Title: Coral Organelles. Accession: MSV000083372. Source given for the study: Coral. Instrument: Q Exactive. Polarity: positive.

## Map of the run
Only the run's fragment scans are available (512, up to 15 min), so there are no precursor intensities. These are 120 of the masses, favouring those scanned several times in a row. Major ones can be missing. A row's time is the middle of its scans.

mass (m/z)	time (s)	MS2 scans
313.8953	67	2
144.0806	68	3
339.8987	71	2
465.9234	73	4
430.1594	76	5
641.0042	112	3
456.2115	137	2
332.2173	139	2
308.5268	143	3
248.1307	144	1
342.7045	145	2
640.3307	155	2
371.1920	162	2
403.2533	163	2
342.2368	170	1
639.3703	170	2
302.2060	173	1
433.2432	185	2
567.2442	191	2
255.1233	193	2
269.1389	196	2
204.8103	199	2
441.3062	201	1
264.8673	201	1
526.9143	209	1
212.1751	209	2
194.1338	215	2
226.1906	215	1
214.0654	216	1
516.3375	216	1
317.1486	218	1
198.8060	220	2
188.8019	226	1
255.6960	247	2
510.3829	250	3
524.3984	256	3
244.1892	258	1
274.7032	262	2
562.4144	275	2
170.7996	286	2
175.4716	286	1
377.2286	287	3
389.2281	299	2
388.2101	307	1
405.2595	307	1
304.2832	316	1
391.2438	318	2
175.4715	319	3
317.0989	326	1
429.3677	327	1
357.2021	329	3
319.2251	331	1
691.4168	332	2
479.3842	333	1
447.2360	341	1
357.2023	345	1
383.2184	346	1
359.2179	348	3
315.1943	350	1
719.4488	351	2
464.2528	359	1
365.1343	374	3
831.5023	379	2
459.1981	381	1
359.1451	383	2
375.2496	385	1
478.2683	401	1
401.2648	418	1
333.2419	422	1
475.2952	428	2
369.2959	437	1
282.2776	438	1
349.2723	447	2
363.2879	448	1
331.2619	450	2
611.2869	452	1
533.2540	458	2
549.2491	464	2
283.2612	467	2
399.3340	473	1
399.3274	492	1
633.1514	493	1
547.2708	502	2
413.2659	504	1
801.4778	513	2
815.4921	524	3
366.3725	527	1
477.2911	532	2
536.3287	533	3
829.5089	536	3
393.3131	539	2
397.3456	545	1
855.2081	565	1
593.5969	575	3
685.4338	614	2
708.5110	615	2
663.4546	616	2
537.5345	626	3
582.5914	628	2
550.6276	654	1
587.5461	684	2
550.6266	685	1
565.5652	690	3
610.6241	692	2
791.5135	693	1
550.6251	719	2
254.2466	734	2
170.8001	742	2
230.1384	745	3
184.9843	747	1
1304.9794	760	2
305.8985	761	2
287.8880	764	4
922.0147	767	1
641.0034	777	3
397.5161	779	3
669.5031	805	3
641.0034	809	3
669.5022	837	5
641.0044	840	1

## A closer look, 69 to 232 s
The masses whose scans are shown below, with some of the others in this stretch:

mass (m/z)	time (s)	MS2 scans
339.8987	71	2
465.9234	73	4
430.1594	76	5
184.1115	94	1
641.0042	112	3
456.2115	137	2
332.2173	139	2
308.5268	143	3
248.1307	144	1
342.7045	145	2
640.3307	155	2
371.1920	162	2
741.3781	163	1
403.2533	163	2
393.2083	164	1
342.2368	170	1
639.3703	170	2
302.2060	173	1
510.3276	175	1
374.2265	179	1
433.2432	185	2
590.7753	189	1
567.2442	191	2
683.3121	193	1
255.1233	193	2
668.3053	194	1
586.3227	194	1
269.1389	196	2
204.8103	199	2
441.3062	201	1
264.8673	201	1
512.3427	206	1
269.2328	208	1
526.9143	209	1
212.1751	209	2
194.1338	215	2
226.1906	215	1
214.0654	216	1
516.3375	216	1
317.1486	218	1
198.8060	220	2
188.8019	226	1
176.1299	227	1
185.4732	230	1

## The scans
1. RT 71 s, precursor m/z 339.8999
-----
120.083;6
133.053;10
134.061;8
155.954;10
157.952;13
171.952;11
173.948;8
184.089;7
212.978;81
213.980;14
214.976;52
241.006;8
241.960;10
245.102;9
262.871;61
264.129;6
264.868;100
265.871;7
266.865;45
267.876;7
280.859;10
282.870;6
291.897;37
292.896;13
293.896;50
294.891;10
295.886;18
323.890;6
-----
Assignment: Losses from the precursor: CH4S to 291.897, C2H5NO2 to 264.868.

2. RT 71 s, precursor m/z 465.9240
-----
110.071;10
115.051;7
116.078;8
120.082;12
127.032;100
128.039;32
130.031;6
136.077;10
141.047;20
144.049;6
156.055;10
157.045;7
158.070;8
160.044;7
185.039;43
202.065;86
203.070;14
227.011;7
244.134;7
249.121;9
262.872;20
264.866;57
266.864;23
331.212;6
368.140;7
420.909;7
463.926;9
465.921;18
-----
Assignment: Small ions: 115.051 C4H7N2O2+, 110.071 C5H8N3+.

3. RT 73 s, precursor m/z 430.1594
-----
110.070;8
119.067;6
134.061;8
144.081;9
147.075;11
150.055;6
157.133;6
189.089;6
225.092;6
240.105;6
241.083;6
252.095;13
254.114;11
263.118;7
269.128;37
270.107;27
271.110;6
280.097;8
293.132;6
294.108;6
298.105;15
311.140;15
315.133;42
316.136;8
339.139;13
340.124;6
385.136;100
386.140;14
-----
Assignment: Ion C21H24N3O7+, likely [M+H]+ of C21H23N3O7; structure open.

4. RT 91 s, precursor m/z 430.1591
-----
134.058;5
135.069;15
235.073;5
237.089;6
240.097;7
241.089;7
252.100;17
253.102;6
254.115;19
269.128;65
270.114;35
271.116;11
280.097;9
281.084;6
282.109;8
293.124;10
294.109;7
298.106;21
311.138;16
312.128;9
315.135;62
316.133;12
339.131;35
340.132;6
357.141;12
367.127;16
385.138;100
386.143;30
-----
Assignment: Ion C21H24N3O7+, likely [M+H]+ of C21H23N3O7; structure open. Confidence 0.86. Class: Carboxylic acids and derivatives.
Ranked candidates for C21H23N3O7 [M+H]+: NC1Cc2ccc(O)c(c2)Oc2ccc(cc2)CC(C(=O)O)NC(=O)C(CO)NC1=O, p=0.48 | NC1Cc2cc(ccc2O)-c2ccc(O)c(c2)CC(C(=O)O)NC(=O)C(CO)NC1=O, p=0.09 | none of these, p=0.43
Peaks: 240.097 = C10H14N3O4+ | 252.100 = C13H16O5+• | 254.115 = C13H18O5+• | 269.128 = C16H17N2O2+ | 280.097 = C17H14NO3+ | 282.109 = C12H16N3O5+ | 294.109 = C13H16N3O5+ | 298.106 = C14H18O7+• | 311.138 = C15H21NO6+• | 315.135 = C17H19N2O4+ | 339.131 = C16H21NO7+• | 385.138 = C20H21N2O6+ (CH3NO lost)

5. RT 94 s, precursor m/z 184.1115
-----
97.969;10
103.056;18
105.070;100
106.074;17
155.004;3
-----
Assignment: Formula candidates: C13H14N+ 0.48. Small ions: 105.070 C8H9+.

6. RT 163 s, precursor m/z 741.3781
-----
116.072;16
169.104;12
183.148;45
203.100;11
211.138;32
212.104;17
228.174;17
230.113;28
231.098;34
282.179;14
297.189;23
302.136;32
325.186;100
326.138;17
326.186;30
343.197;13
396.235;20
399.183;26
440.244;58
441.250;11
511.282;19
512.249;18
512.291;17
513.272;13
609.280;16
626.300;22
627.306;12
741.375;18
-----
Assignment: Ion formula probably C32H53N8O12+. This scan alone may not settle the call. Confidence 0.69.
Peaks: 183.148 = C10H19N2O+ | 228.174 = C16H22N+ | 230.113 = C7H14N6O3+• | 231.098 = C9H15N2O5+ | 326.138 = C19H20NO4+ | 326.186 = C19H24N3O2+ | 440.244 = C26H34NO5+ | 512.249 = C25H38NO10+ | 513.272 = C27H37N4O6+ | 741.375 = C32H53N8O12+ (precursor)

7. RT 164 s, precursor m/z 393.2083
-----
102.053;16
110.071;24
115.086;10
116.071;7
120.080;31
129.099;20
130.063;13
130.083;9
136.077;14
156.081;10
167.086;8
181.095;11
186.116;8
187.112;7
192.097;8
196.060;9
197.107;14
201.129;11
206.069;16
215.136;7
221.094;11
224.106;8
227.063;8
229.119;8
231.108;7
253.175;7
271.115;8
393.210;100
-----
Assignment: Small ions: 156.081 C11H10N+, 116.071 C5H10NO2+, 115.086 C5H11N2O+, 110.071 C5H8N3+. Often a marker: 110.071 (histidine immonium); isomers are possible.

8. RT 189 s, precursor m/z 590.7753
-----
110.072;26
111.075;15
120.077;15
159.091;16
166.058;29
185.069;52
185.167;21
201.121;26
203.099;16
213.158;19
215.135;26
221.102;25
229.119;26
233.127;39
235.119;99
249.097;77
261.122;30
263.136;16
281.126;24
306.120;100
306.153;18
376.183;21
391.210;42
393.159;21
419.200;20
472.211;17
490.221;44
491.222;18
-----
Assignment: Unknown.

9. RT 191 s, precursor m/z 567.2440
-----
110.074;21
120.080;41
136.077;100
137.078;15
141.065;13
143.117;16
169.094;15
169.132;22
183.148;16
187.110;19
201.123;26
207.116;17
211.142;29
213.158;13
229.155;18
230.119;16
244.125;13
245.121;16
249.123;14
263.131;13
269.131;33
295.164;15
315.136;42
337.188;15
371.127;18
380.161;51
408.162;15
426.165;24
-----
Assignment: Ion C29H35N4O8+, likely [M+H]+ of C29H34N4O8; structure open. This scan alone may not settle the call. Confidence 0.85.
Peaks: 120.080 = C8H10N+ | 143.117 = C7H15N2O+ | 187.110 = C11H13N3+• | 201.123 = C9H17N2O3+ | 207.116 = C16H15+ | 229.155 = C11H21N2O3+ | 230.119 = C14H16NO2+ | 244.125 = C19H16+• | 249.123 = C13H17N2O3+ | 263.131 = C18H17NO+• | 315.136 = C20H17N3O+• | 337.188 = C16H25N4O4+ | 380.161 = C21H22N3O4+ | 426.165 = C22H24N3O6+

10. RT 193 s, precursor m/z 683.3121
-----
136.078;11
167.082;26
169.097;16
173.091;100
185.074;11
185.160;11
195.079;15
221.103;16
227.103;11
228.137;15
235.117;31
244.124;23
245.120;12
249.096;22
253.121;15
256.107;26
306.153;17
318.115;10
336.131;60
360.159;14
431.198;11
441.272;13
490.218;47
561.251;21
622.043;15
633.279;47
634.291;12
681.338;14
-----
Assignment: Small ions: 167.082 C8H11N2O2+.

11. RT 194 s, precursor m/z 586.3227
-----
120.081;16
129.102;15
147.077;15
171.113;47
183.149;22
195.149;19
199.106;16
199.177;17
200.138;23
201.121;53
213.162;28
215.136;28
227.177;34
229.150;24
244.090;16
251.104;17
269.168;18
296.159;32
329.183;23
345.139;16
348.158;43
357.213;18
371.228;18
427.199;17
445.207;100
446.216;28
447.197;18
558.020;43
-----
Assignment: Small ions: 147.077 C5H11N2O3+, 129.102 C6H13N2O+, 120.081 C8H10N+. Often a marker: 120.081 (phenylalanine immonium); isomers are possible.

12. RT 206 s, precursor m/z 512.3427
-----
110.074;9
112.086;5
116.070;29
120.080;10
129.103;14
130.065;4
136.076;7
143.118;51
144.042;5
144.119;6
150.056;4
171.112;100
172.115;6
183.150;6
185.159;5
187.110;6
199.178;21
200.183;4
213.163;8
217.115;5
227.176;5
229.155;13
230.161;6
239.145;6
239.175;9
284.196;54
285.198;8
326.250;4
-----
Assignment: Ion C25H46N5O6+, likely [M+H]+ of C25H45N5O6; structure open. Confidence 0.85.
Peaks: 112.086 = C5H10N3+ | 116.070 = C5H10NO2+ | 129.103 = C6H13N2O+ | 130.065 = C9H8N+ | 136.076 = C8H10NO+ | 143.118 = C7H15N2O+ | 171.112 = C8H15N2O2+ | 183.150 = C10H19N2O+ | 213.163 = C16H21+ | 227.176 = C12H23N2O2+ | 229.155 = C11H21N2O3+ | 239.175 = C13H23N2O2+ | 284.196 = C14H26N3O3+

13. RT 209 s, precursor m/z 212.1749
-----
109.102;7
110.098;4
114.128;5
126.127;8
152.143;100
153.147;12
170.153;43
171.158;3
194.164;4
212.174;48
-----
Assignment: Ion C11H22N3O+, likely [M+H]+ of C11H21N3O; structure open. Confidence 0.75.
Ranked candidates for C11H21N3O [M+H]+: 6-epi-monanchorin, CCCCCC1OC2CCC1NC(=N)N2, p=0.41 | 5-pentyl-9-oxa-2,4-diazabicyclo[4.2.1]non-2-en-3-amine, CCCCCC1N=C(N)NC2CCC1O2, p=0.13 | none of these, p=0.46
Peaks: 114.128 = C7H16N+ (C4H6N2O lost) | 126.127 = C8H16N+ (C3H6N2O lost) | 152.143 = C10H18N+ (CH4N2O lost) | 170.153 = C10H20NO+ (CH2N2 lost) | 194.164 = C11H20N3+ (H2O lost) | 212.174 = C11H22N3O+ (precursor)

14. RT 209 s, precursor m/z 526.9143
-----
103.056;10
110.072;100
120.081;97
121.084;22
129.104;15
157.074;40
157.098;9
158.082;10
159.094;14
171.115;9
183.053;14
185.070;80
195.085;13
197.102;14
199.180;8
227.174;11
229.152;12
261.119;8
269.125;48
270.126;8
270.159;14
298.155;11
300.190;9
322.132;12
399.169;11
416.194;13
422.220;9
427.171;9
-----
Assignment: Small ions: 158.082 C7H12NO3+, 120.081 C8H10N+. Often a marker: 120.081 (phenylalanine immonium); isomers are possible.

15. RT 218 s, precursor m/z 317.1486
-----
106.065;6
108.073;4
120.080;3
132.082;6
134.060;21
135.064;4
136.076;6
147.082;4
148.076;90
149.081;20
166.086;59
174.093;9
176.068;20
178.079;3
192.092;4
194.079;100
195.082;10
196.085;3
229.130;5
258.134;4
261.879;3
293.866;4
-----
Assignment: Small ions: 136.076 C8H10NO+, 132.082 C9H10N+, 106.065 C7H8N+.

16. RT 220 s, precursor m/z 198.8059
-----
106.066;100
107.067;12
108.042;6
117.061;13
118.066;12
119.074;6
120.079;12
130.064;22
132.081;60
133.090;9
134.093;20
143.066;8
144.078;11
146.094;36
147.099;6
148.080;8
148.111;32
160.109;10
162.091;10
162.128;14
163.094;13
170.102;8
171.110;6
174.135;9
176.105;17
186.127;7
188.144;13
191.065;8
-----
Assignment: Not annotated.

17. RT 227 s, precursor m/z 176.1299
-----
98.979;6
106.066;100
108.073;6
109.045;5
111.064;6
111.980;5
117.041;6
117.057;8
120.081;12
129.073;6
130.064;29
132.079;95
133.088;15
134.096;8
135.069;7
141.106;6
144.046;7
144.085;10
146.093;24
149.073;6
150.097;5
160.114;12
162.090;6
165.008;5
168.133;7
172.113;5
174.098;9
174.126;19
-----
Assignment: Small ions: 134.096 C9H12N+, 120.081 C8H10N+.

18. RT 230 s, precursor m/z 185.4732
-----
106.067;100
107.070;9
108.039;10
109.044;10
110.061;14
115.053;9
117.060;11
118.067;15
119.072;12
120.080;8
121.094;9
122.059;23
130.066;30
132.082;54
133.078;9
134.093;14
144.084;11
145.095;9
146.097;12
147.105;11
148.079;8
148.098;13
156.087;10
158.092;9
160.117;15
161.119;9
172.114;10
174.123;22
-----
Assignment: Unknown.

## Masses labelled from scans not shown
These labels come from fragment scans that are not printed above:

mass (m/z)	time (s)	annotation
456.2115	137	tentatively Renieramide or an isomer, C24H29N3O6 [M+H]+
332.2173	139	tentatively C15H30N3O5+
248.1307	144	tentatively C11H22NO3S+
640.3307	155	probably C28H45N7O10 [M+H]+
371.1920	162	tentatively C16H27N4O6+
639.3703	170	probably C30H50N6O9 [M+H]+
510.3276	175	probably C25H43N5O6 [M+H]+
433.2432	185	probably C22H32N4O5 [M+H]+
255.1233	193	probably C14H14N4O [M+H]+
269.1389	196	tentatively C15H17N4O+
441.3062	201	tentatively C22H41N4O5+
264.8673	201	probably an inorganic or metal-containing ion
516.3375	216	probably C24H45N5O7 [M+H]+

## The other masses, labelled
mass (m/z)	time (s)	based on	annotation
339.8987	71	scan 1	unassigned
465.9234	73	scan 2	unassigned
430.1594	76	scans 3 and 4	probably C21H23N3O7 [M+H]+
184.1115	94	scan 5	unassigned
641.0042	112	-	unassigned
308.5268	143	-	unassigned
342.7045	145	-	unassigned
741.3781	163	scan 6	tentatively C32H53N8O12+
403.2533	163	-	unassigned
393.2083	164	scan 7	unassigned
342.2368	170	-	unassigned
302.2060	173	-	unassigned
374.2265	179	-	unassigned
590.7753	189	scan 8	unassigned
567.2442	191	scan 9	probably C29H34N4O8 [M+H]+
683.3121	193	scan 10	unassigned
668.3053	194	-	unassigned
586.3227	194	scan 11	unassigned
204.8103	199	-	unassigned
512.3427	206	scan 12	probably C25H45N5O6 [M+H]+
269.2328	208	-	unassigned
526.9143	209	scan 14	unassigned
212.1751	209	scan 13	probably C11H21N3O [M+H]+
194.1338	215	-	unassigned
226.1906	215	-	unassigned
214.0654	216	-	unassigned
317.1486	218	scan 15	unassigned
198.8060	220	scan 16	unassigned
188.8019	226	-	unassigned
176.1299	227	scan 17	unassigned
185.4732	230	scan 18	unassigned